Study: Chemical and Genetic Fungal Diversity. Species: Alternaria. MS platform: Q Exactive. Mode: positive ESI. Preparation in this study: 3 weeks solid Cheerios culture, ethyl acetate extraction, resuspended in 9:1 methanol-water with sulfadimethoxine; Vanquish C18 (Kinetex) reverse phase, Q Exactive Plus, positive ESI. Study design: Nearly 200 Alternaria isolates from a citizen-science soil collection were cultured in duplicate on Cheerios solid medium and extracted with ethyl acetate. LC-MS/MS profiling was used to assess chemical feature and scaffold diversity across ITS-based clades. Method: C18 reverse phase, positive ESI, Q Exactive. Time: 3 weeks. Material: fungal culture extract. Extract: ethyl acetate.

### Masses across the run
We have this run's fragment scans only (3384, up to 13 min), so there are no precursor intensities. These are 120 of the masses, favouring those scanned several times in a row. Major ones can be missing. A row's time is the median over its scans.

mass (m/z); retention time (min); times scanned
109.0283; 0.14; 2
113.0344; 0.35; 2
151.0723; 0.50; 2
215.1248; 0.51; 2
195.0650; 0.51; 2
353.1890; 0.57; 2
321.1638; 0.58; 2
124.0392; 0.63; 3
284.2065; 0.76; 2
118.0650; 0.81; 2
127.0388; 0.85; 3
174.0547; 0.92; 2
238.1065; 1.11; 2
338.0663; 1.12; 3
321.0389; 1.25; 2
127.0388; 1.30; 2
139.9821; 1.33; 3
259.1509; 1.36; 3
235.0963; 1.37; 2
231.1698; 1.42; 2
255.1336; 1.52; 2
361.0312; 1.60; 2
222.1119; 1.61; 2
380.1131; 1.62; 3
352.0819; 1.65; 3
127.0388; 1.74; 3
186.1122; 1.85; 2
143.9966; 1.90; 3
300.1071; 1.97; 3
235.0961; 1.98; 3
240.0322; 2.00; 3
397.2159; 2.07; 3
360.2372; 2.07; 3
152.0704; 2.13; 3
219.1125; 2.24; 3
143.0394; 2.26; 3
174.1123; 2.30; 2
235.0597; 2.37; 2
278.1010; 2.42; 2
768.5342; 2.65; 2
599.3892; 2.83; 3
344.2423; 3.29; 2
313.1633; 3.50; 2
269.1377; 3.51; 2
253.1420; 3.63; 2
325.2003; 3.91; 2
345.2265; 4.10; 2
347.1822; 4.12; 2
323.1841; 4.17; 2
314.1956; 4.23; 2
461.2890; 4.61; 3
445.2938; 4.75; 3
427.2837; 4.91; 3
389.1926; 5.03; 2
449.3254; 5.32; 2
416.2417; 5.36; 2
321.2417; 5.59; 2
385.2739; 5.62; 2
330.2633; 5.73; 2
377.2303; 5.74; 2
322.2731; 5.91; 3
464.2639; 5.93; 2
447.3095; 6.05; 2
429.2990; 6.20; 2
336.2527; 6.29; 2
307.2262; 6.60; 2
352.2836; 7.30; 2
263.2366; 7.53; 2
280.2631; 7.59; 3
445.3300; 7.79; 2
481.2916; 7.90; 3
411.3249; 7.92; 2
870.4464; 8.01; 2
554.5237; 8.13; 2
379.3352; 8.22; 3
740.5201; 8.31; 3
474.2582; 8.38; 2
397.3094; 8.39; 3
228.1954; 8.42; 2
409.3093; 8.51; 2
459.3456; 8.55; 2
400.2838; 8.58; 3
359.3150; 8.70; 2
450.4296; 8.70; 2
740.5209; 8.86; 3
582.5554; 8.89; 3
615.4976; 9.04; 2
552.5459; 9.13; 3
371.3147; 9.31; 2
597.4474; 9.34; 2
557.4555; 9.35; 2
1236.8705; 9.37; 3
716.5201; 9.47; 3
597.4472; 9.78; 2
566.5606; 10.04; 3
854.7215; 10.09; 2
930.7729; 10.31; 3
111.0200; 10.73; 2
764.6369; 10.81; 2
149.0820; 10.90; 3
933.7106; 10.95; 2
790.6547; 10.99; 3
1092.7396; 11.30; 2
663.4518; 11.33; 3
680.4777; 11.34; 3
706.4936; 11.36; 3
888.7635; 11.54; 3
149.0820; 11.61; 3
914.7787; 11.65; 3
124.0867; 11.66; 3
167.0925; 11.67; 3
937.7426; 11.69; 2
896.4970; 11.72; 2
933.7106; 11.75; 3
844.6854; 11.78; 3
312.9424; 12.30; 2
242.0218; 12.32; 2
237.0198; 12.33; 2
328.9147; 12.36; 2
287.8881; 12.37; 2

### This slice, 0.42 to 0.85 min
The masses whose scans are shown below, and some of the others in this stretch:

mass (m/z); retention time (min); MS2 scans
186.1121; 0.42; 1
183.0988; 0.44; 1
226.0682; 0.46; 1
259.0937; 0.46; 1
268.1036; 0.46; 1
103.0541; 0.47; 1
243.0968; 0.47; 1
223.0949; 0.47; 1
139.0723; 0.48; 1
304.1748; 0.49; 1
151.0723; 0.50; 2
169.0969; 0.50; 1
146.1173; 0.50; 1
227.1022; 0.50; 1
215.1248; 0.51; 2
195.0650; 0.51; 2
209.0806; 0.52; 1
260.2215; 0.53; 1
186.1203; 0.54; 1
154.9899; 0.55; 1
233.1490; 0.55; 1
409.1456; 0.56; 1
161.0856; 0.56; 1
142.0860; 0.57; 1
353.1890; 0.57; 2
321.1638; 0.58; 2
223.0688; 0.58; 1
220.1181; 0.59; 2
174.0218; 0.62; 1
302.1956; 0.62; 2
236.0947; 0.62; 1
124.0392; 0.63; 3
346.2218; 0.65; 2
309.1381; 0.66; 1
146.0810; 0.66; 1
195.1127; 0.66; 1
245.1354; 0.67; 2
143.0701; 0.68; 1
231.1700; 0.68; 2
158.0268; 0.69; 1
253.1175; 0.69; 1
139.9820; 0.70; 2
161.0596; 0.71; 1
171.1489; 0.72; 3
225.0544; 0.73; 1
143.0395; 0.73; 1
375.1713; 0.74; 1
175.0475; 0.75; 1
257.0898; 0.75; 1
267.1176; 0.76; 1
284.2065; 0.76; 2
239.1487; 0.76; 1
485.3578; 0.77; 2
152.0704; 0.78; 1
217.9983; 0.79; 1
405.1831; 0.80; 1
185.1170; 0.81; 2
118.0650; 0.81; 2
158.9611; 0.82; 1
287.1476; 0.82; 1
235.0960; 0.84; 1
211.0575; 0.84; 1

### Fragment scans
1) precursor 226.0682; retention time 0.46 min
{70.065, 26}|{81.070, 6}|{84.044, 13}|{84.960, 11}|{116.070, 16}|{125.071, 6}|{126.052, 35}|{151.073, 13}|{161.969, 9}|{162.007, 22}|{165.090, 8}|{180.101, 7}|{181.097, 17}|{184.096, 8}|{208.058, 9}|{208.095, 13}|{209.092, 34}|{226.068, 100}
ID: The ion is C8H13NNaO5+. Another ion of the same compound would help confirm this.

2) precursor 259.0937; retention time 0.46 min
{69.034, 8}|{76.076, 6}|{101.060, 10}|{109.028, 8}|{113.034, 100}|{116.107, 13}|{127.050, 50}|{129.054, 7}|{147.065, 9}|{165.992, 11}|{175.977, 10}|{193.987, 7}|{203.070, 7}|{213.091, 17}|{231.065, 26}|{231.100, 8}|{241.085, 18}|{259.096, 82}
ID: Tentative composition C15H15O4+.

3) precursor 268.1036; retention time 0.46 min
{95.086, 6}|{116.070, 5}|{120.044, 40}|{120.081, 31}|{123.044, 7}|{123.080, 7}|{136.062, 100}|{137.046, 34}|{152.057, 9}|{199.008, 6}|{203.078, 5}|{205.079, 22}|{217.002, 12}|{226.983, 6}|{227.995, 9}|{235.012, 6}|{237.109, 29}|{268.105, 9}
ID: C10H14N5O4+; most likely C10H13N5O4 as [M+H]+. No structure assigned. Confidence 0.76.
Peaks:
  95.086 C7H11+
  116.070 C5H10NO2+
  120.044 C7H6NO+
  120.081 C8H10N+
  123.044 C7H7O2+
  136.062 C5H6N5+
  137.046 C5H5N4O+
  152.057 C5H6N5O+
  268.105 C10H14N5O4+ (precursor)

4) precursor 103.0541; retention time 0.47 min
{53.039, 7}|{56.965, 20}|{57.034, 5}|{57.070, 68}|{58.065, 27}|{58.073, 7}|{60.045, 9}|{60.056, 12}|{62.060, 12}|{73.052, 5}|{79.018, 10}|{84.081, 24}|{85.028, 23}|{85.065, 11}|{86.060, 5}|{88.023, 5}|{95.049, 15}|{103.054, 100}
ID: No confident formula. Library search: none.

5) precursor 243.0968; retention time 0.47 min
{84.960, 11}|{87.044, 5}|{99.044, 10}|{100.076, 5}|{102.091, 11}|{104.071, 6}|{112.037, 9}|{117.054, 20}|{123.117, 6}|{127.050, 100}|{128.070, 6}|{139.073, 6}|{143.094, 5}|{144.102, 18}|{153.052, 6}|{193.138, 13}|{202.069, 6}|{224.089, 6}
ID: C10H15N2O5+; most likely C10H14N2O5 as [M+H]+. No structure assigned. Confidence 0.98.
Possible structures for C10H14N2O5 [M+H]+ (probability):
  Thymidine, Cc1cn(C2CC(O)C(CO)O2)c(=O)[nH]c1=O (14%)
  something else (86%)
Peaks:
  87.044 C4H7O2+
  99.044 C5H7O2+
  100.076 C5H10NO+
  102.091 C5H12NO+
  104.071 C4H10NO2+
  117.054 C5H9O3+
  123.117 C9H15+
  127.050 C5H7N2O2+
  128.070 C6H10NO2+
  144.102 C7H14NO2+ (loss of C3HNO3)

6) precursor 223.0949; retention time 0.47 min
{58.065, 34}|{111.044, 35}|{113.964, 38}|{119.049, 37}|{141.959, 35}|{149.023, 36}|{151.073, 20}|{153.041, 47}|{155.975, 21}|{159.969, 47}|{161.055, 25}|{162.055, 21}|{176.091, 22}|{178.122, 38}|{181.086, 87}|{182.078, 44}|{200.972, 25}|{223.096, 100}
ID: Neutral losses: C2H2O to 181.086. Fragments with one fitting formula: 111.044 C6H7O2+, 58.065 C3H8N+. No confident formula. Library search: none.

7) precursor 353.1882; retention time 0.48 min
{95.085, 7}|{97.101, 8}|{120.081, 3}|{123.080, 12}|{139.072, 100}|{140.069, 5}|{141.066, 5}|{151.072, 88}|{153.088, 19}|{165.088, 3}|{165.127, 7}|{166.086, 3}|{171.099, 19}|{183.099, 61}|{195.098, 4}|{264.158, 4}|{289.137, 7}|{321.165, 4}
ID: Fragments with one fitting formula: 165.127 C11H17O+, 141.066 C6H9N2O2+, 123.080 C8H11O+, 97.101 C7H13+, 95.085 C7H11+. No confident formula. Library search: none.

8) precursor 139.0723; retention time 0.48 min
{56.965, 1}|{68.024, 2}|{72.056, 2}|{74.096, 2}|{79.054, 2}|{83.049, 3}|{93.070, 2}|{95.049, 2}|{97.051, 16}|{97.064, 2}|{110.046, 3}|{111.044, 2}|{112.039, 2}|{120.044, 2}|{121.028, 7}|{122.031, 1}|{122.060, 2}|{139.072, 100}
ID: The ion is C4H7N6+. A better scan would help confirm this.

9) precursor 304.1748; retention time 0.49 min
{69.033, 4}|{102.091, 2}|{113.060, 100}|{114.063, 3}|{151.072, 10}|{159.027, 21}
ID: Likely C=C(C)C(=O)OCCOCCOCCOC(=O)C(=C)C (C14H22O6, [M+NH4]+). A better scan would help confirm this. Confidence 0.72.
Possible structures for C14H22O6 [M+NH4]+ (probability):
  C=C(C)C(=O)OCCOCCOCCOC(=O)C(=C)C (72%)
  something else (28%)
Peaks:
  113.060 C6H9O2+

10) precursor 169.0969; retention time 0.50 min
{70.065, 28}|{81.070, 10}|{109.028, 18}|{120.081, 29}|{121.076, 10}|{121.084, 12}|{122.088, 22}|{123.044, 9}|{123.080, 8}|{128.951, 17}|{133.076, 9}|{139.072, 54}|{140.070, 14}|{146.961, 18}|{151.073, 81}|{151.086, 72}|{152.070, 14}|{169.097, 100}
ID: The ion is C8H13N2O2+.

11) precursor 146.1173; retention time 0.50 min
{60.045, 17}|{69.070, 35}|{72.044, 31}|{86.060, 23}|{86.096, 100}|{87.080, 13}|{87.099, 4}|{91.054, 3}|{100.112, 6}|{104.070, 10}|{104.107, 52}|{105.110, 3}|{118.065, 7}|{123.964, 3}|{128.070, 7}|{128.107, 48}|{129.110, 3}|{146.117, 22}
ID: The ion is C7H16NO2+. Confidence 1.00.
Peaks:
  60.045 C2H6NO+ (loss of C5H10O)
  69.070 C5H9+ (loss of C2H7NO2)
  72.044 C3H6NO+ (loss of C4H10O)
  86.060 C4H8NO+ (loss of C3H8O)
  86.096 C5H12N+ (loss of C2H4O2)
  87.080 C5H11O+ (loss of C2H5NO)
  100.112 C6H14N+ (loss of CH2O2)
  104.070 C4H10NO2+ (loss of C3H6)
  104.107 C5H14NO+ (loss of C2H2O)
  128.107 C7H14NO+ (loss of H2O)
  146.117 C7H16NO2+ (precursor)

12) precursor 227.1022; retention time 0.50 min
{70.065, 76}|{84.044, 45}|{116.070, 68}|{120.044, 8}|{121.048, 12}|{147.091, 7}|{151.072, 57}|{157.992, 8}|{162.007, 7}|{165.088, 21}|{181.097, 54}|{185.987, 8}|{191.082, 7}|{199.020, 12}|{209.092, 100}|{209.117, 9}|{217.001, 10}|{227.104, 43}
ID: C10H15N2O4+; most likely C10H14N2O4 as [M+H]+. No structure assigned. Confidence 0.88. Class: Carboxylic acids and derivatives.
Possible structures for C10H14N2O4 [M+H]+ (probability):
  PyroGlu-Pro, O=C1CCC(C(=O)N2CCCC2C(=O)O)N1 (10%)
  Cyclo(Pro-Glu), O=C(O)CCC1NC(=O)C2CCCN2C1=O (4%)
  something else (86%)
Peaks:
  70.065 C4H8N+
  84.044 C4H6NO+
  116.070 C5H10NO2+
  120.044 C7H6NO+
  147.091 C9H11N2+ (loss of CH4O4)
  181.097 C9H13N2O2+ (loss of CH2O2)
  191.082 C10H11N2O2+ (loss of 2 H2O)
  209.092 C10H13N2O3+ (loss of H2O)
  227.104 C10H15N2O4+ (precursor)

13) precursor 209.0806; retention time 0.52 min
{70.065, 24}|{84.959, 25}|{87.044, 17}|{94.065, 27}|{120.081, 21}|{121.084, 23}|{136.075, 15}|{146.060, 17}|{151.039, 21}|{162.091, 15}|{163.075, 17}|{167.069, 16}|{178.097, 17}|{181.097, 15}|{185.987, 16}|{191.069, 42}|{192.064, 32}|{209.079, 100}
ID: Neutral losses: H2O to 191.069, CH2O2 to 163.075. Fragments with one fitting formula: 136.075 C8H10NO+, 87.044 C4H7O2+, 70.065 C4H8N+. No confident formula. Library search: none.

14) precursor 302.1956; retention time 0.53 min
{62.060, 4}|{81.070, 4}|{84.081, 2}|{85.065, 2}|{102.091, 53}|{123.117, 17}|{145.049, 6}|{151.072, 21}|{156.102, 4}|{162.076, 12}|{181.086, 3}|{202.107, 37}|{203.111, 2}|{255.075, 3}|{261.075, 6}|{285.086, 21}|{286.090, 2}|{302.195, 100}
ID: Tentatively CC1(C)CC(O)CC(C)(C)N1CCOC(=O)CCC(=O)O or a related isomer (C15H27NO5, [M+H]+). Confidence 0.50.
Possible structures for C15H27NO5 [M+H]+ (probability):
  CC1(C)CC(O)CC(C)(C)N1CCOC(=O)CCC(=O)O (29%)
  CC1(C)CC(OC(=O)CCC(=O)O)CC(C)(C)N1CCO (3%)
  something else (68%)
Peaks:
  62.060 C2H8NO+
  81.070 C6H9+
  84.081 C5H10N+
  85.065 C5H9O+
  102.091 C5H12NO+
  123.117 C9H15+
  145.049 C6H9O4+
  156.102 C8H14NO2+
  162.076 C6H12NO4+
  202.107 C9H16NO4+
  302.195 C15H28NO5+ (precursor)

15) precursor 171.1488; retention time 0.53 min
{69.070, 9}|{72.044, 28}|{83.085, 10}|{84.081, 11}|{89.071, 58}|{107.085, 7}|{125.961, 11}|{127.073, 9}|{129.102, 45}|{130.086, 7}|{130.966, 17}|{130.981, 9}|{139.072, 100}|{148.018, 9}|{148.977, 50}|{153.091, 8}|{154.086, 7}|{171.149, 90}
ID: C9H19N2O+; most likely C9H18N2O as [M+H]+. No structure assigned.

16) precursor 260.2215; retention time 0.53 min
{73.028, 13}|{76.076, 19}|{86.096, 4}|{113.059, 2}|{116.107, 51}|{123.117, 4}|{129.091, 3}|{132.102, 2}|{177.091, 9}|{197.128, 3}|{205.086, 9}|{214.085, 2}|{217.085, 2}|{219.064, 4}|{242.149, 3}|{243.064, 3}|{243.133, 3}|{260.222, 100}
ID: Fragments with one fitting formula: 129.091 C7H13O2+, 116.107 C6H14NO+, 86.096 C5H12N+, 76.076 C3H10NO+, 73.028 C3H5O2+. Ranked ion formulas (unconfirmed): C14H30NO3+ 0.45. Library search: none.

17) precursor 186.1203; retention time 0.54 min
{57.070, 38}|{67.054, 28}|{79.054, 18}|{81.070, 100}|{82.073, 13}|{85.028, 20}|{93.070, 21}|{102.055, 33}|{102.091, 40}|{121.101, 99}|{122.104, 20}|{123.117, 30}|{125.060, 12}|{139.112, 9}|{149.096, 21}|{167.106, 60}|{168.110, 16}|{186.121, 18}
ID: C10H17O3+; most likely C10H16O3 as [M+H]+. No structure assigned. What was isolated is the M+1 isotope of that ion. Confidence 0.88.

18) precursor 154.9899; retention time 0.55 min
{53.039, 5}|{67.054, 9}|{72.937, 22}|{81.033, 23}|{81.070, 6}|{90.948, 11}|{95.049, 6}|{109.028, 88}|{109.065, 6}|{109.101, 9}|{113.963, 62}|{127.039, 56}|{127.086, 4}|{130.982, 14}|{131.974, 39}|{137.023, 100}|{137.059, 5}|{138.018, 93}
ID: Likely iron adduct ion: FeC4H7N2O+. Confidence 0.92.

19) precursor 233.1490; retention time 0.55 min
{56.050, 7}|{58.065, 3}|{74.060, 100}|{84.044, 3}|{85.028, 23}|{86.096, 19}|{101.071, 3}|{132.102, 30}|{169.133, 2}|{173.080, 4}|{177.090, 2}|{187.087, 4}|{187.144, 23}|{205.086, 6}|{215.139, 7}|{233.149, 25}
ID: C10H21N2O4+; most likely C10H20N2O4 as [M+H]+. No structure assigned. Confidence 0.96. Class: Carboxylic acids and derivatives.
Peaks:
  56.050 C3H6N+
  74.060 C3H8NO+
  85.028 C4H5O2+
  86.096 C5H12N+
  132.102 C6H14NO2+
  173.080 C8H13O4+ (loss of C2H8N2)
  187.144 C9H19N2O2+ (loss of CH2O2)
  215.139 C10H19N2O3+ (loss of H2O)
  233.149 C10H21N2O4+ (precursor)

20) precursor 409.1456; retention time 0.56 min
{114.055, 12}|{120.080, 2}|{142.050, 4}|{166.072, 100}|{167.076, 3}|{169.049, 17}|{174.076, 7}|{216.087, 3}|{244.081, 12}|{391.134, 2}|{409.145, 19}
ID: Ranked ion formulas (unconfirmed): C16H21N6O7+ 0.77. The first would be C16H20N6O7 as [M+H]+. If C16H21N6O7+: peaks explained: 244.081 C10H14NO6+, 174.076 C7H12NO4+, 169.049 C8H9O4+, 166.072 C6H8N5O+, 142.050 C6H8NO3+, 114.055 C5H8NO2+. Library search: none.

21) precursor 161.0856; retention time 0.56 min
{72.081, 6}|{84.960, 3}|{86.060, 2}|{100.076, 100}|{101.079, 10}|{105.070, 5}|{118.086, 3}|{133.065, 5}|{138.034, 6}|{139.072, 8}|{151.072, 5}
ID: Fragments with one fitting formula: 100.076 C5H10NO+, 72.081 C4H10N+. No confident formula. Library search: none.

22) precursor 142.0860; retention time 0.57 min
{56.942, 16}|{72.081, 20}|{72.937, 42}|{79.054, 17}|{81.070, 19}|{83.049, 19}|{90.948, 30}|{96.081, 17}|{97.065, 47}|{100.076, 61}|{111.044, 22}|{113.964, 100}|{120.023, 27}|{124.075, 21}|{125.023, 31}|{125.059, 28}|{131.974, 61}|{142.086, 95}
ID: The ion is C7H12NO2+. Confidence 0.99.
Peaks:
  72.081 C4H10N+ (loss of C3H2O2)
  79.054 C6H7+ (loss of CH5NO2)
  81.070 C6H9+ (loss of CH3NO2)
  83.049 C5H7O+ (loss of C2H5NO)
  96.081 C6H10N+ (loss of CH2O2)
  97.065 C6H9O+ (loss of CH3NO)
  100.076 C5H10NO+ (loss of C2H2O)
  111.044 C6H7O2+ (loss of CH5N)
  124.075 C7H10NO+ (loss of H2O)
  125.059 C7H9O2+ (loss of NH3)
  142.086 C7H12NO2+ (precursor)

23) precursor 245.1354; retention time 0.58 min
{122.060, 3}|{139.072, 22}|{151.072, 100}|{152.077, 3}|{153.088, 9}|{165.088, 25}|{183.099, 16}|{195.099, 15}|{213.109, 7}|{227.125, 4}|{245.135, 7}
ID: Tentative composition C8H17N6O3+. Confidence 0.66. Class: Organooxygen compounds.
Peaks:
  165.088 C6H9N6+
  183.099 C6H11N6O+ (loss of C2H6O2)
  195.099 C7H11N6O+
  213.109 C7H13N6O2+ (loss of CH4O)
  227.125 C8H15N6O2+ (loss of H2O)
  245.135 C8H17N6O3+ (precursor)

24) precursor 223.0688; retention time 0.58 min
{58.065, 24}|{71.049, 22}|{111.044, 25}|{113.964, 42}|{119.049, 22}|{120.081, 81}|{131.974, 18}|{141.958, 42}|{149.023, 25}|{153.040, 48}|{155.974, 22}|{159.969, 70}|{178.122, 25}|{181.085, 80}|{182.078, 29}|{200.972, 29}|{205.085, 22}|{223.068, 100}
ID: The ion is C8H12N2NaO4+. Another ion of the same compound would help confirm this.

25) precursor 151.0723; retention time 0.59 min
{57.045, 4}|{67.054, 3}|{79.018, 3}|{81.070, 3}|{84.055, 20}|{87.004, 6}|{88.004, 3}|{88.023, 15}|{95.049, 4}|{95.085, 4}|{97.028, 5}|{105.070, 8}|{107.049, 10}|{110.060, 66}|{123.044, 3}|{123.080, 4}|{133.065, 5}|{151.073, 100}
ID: Tentative composition C7H12NaO2+. Another ion of the same compound would help confirm this.

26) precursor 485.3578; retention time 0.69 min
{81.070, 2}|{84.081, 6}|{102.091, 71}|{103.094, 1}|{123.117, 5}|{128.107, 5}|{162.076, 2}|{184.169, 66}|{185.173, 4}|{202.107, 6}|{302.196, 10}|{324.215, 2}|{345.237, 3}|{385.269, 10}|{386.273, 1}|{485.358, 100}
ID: C26H49N2O6+; most likely C26H48N2O6 as [M+H]+. No structure assigned. Confidence 0.98. Class: Piperidines.
Possible structures for C26H48N2O6 [M+H]+ (probability):
  CC1(C)CC(OC(=O)CCC(=O)OC2CC(C)(C)N(CCO)C(C)(C)C2)CC(C)(C)N1CCO (49%)
  CCON1C(C)(C)CC(OC(=O)CCC(=O)OC2CC(C)(C)N(OCC)C(C)(C)C2)CC1(C)C (5%)
  something else (46%)
Peaks:
  84.081 C5H10N+
  102.091 C5H12NO+
  123.117 C9H15+
  128.107 C7H14NO+
  184.169 C11H22NO+
  202.107 C9H16NO4+
  302.196 C15H28NO5+
  385.269 C20H37N2O5+
  485.358 C26H49N2O6+ (precursor)

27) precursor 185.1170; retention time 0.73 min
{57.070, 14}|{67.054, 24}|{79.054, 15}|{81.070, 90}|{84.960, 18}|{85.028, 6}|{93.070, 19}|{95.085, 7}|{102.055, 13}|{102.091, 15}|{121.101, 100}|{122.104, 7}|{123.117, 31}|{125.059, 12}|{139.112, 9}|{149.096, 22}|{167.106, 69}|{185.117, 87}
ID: C10H17O3+; most likely C10H16O3 as [M+H]+. No structure assigned. Confidence 0.94.
Peaks:
  57.070 C4H9+
  67.054 C5H7+
  79.054 C6H7+
  81.070 C6H9+
  85.028 C4H5O2+
  93.070 C7H9+ (loss of C3H8O3)
  95.085 C7H11+ (loss of C3H6O3)
  123.117 C9H15+ (loss of CH2O3)
  125.059 C7H9O2+ (loss of C3H8O)
  139.112 C9H15O+ (loss of CH2O2)
  149.096 C10H13O+ (loss of 2 H2O)
  167.106 C10H15O2+ (loss of H2O)
  185.117 C10H17O3+ (precursor)

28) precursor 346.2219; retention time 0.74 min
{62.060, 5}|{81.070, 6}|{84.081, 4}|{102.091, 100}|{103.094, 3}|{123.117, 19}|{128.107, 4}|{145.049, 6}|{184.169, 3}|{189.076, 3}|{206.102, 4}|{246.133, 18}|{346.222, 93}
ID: The ion is C17H32NO6+. Confidence 0.99.
Peaks:
  62.060 C2H8NO+
  81.070 C6H9+
  102.091 C5H12NO+
  123.117 C9H15+
  128.107 C7H14NO+
  145.049 C6H9O4+
  206.102 C8H16NO5+
  246.133 C11H20NO5+
  346.222 C17H32NO6+ (precursor)

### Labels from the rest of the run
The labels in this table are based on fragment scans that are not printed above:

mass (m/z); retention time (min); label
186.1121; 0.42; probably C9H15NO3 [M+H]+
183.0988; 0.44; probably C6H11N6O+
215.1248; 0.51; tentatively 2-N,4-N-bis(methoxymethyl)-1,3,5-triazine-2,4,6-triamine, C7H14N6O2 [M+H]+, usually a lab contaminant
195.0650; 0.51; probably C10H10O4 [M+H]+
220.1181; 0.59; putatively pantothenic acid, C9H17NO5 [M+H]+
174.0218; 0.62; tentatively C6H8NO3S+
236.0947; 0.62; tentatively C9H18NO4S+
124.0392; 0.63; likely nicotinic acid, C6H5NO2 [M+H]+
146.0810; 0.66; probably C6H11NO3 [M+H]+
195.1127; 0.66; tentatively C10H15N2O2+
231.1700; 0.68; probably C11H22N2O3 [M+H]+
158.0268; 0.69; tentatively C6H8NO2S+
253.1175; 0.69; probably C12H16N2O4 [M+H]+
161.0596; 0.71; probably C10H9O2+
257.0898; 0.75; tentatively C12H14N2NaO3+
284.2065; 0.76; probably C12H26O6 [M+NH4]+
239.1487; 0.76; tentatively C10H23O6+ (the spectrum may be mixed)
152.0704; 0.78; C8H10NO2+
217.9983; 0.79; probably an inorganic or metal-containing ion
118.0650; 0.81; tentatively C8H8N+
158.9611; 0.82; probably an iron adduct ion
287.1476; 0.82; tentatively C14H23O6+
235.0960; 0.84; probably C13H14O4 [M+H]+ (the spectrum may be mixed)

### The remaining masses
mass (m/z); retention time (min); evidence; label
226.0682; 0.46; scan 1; probably C8H13NNaO5+
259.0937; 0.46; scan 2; tentatively C15H15O4+
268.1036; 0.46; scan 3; probably C10H13N5O4 [M+H]+
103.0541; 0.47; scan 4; unassigned
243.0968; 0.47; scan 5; probably C10H14N2O5 [M+H]+
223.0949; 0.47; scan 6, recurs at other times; unassigned (perhaps background, or a peak's tail)
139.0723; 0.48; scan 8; probably C4H7N6+
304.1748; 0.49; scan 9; likely C=C(C)C(=O)OCCOCCOCCOC(=O)C(=C)C, C14H22O6 [M+NH4]+, usually a lab contaminant
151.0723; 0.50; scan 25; tentatively C7H12NaO2+
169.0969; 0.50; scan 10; probably C8H13N2O2+
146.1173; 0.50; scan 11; C7H16NO2+
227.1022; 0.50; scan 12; probably C10H14N2O4 [M+H]+
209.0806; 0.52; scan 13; unassigned
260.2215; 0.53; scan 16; unassigned
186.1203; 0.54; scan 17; perhaps an isotope peak of C10H17O3+
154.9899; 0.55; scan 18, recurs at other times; probably an iron adduct ion (perhaps background, or a peak's tail)
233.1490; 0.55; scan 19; probably C10H20N2O4 [M+H]+
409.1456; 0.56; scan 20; unassigned
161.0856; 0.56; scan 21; unassigned
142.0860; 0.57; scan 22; C7H12NO2+
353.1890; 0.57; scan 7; unassigned
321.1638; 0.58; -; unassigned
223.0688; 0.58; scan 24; probably C8H12N2NaO4+
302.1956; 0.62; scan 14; tentatively CC1(C)CC(O)CC(C)(C)N1CCOC(=O)CCC(=O)O or an isomer, C15H27NO5 [M+H]+, usually a lab contaminant
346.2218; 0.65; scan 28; C17H32NO6+
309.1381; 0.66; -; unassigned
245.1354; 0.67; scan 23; tentatively C8H17N6O3+
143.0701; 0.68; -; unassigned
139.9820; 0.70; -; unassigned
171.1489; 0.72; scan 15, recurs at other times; probably C9H18N2O [M+H]+ (perhaps background, or a peak's tail)
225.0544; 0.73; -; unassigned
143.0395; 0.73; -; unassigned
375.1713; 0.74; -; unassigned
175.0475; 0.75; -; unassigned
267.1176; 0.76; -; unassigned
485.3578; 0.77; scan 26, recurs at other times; probably C26H48N2O6 [M+H]+ (perhaps background, or a peak's tail)
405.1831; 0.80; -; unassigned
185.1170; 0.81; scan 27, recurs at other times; probably C10H16O3 [M+H]+ (perhaps background, or a peak's tail)
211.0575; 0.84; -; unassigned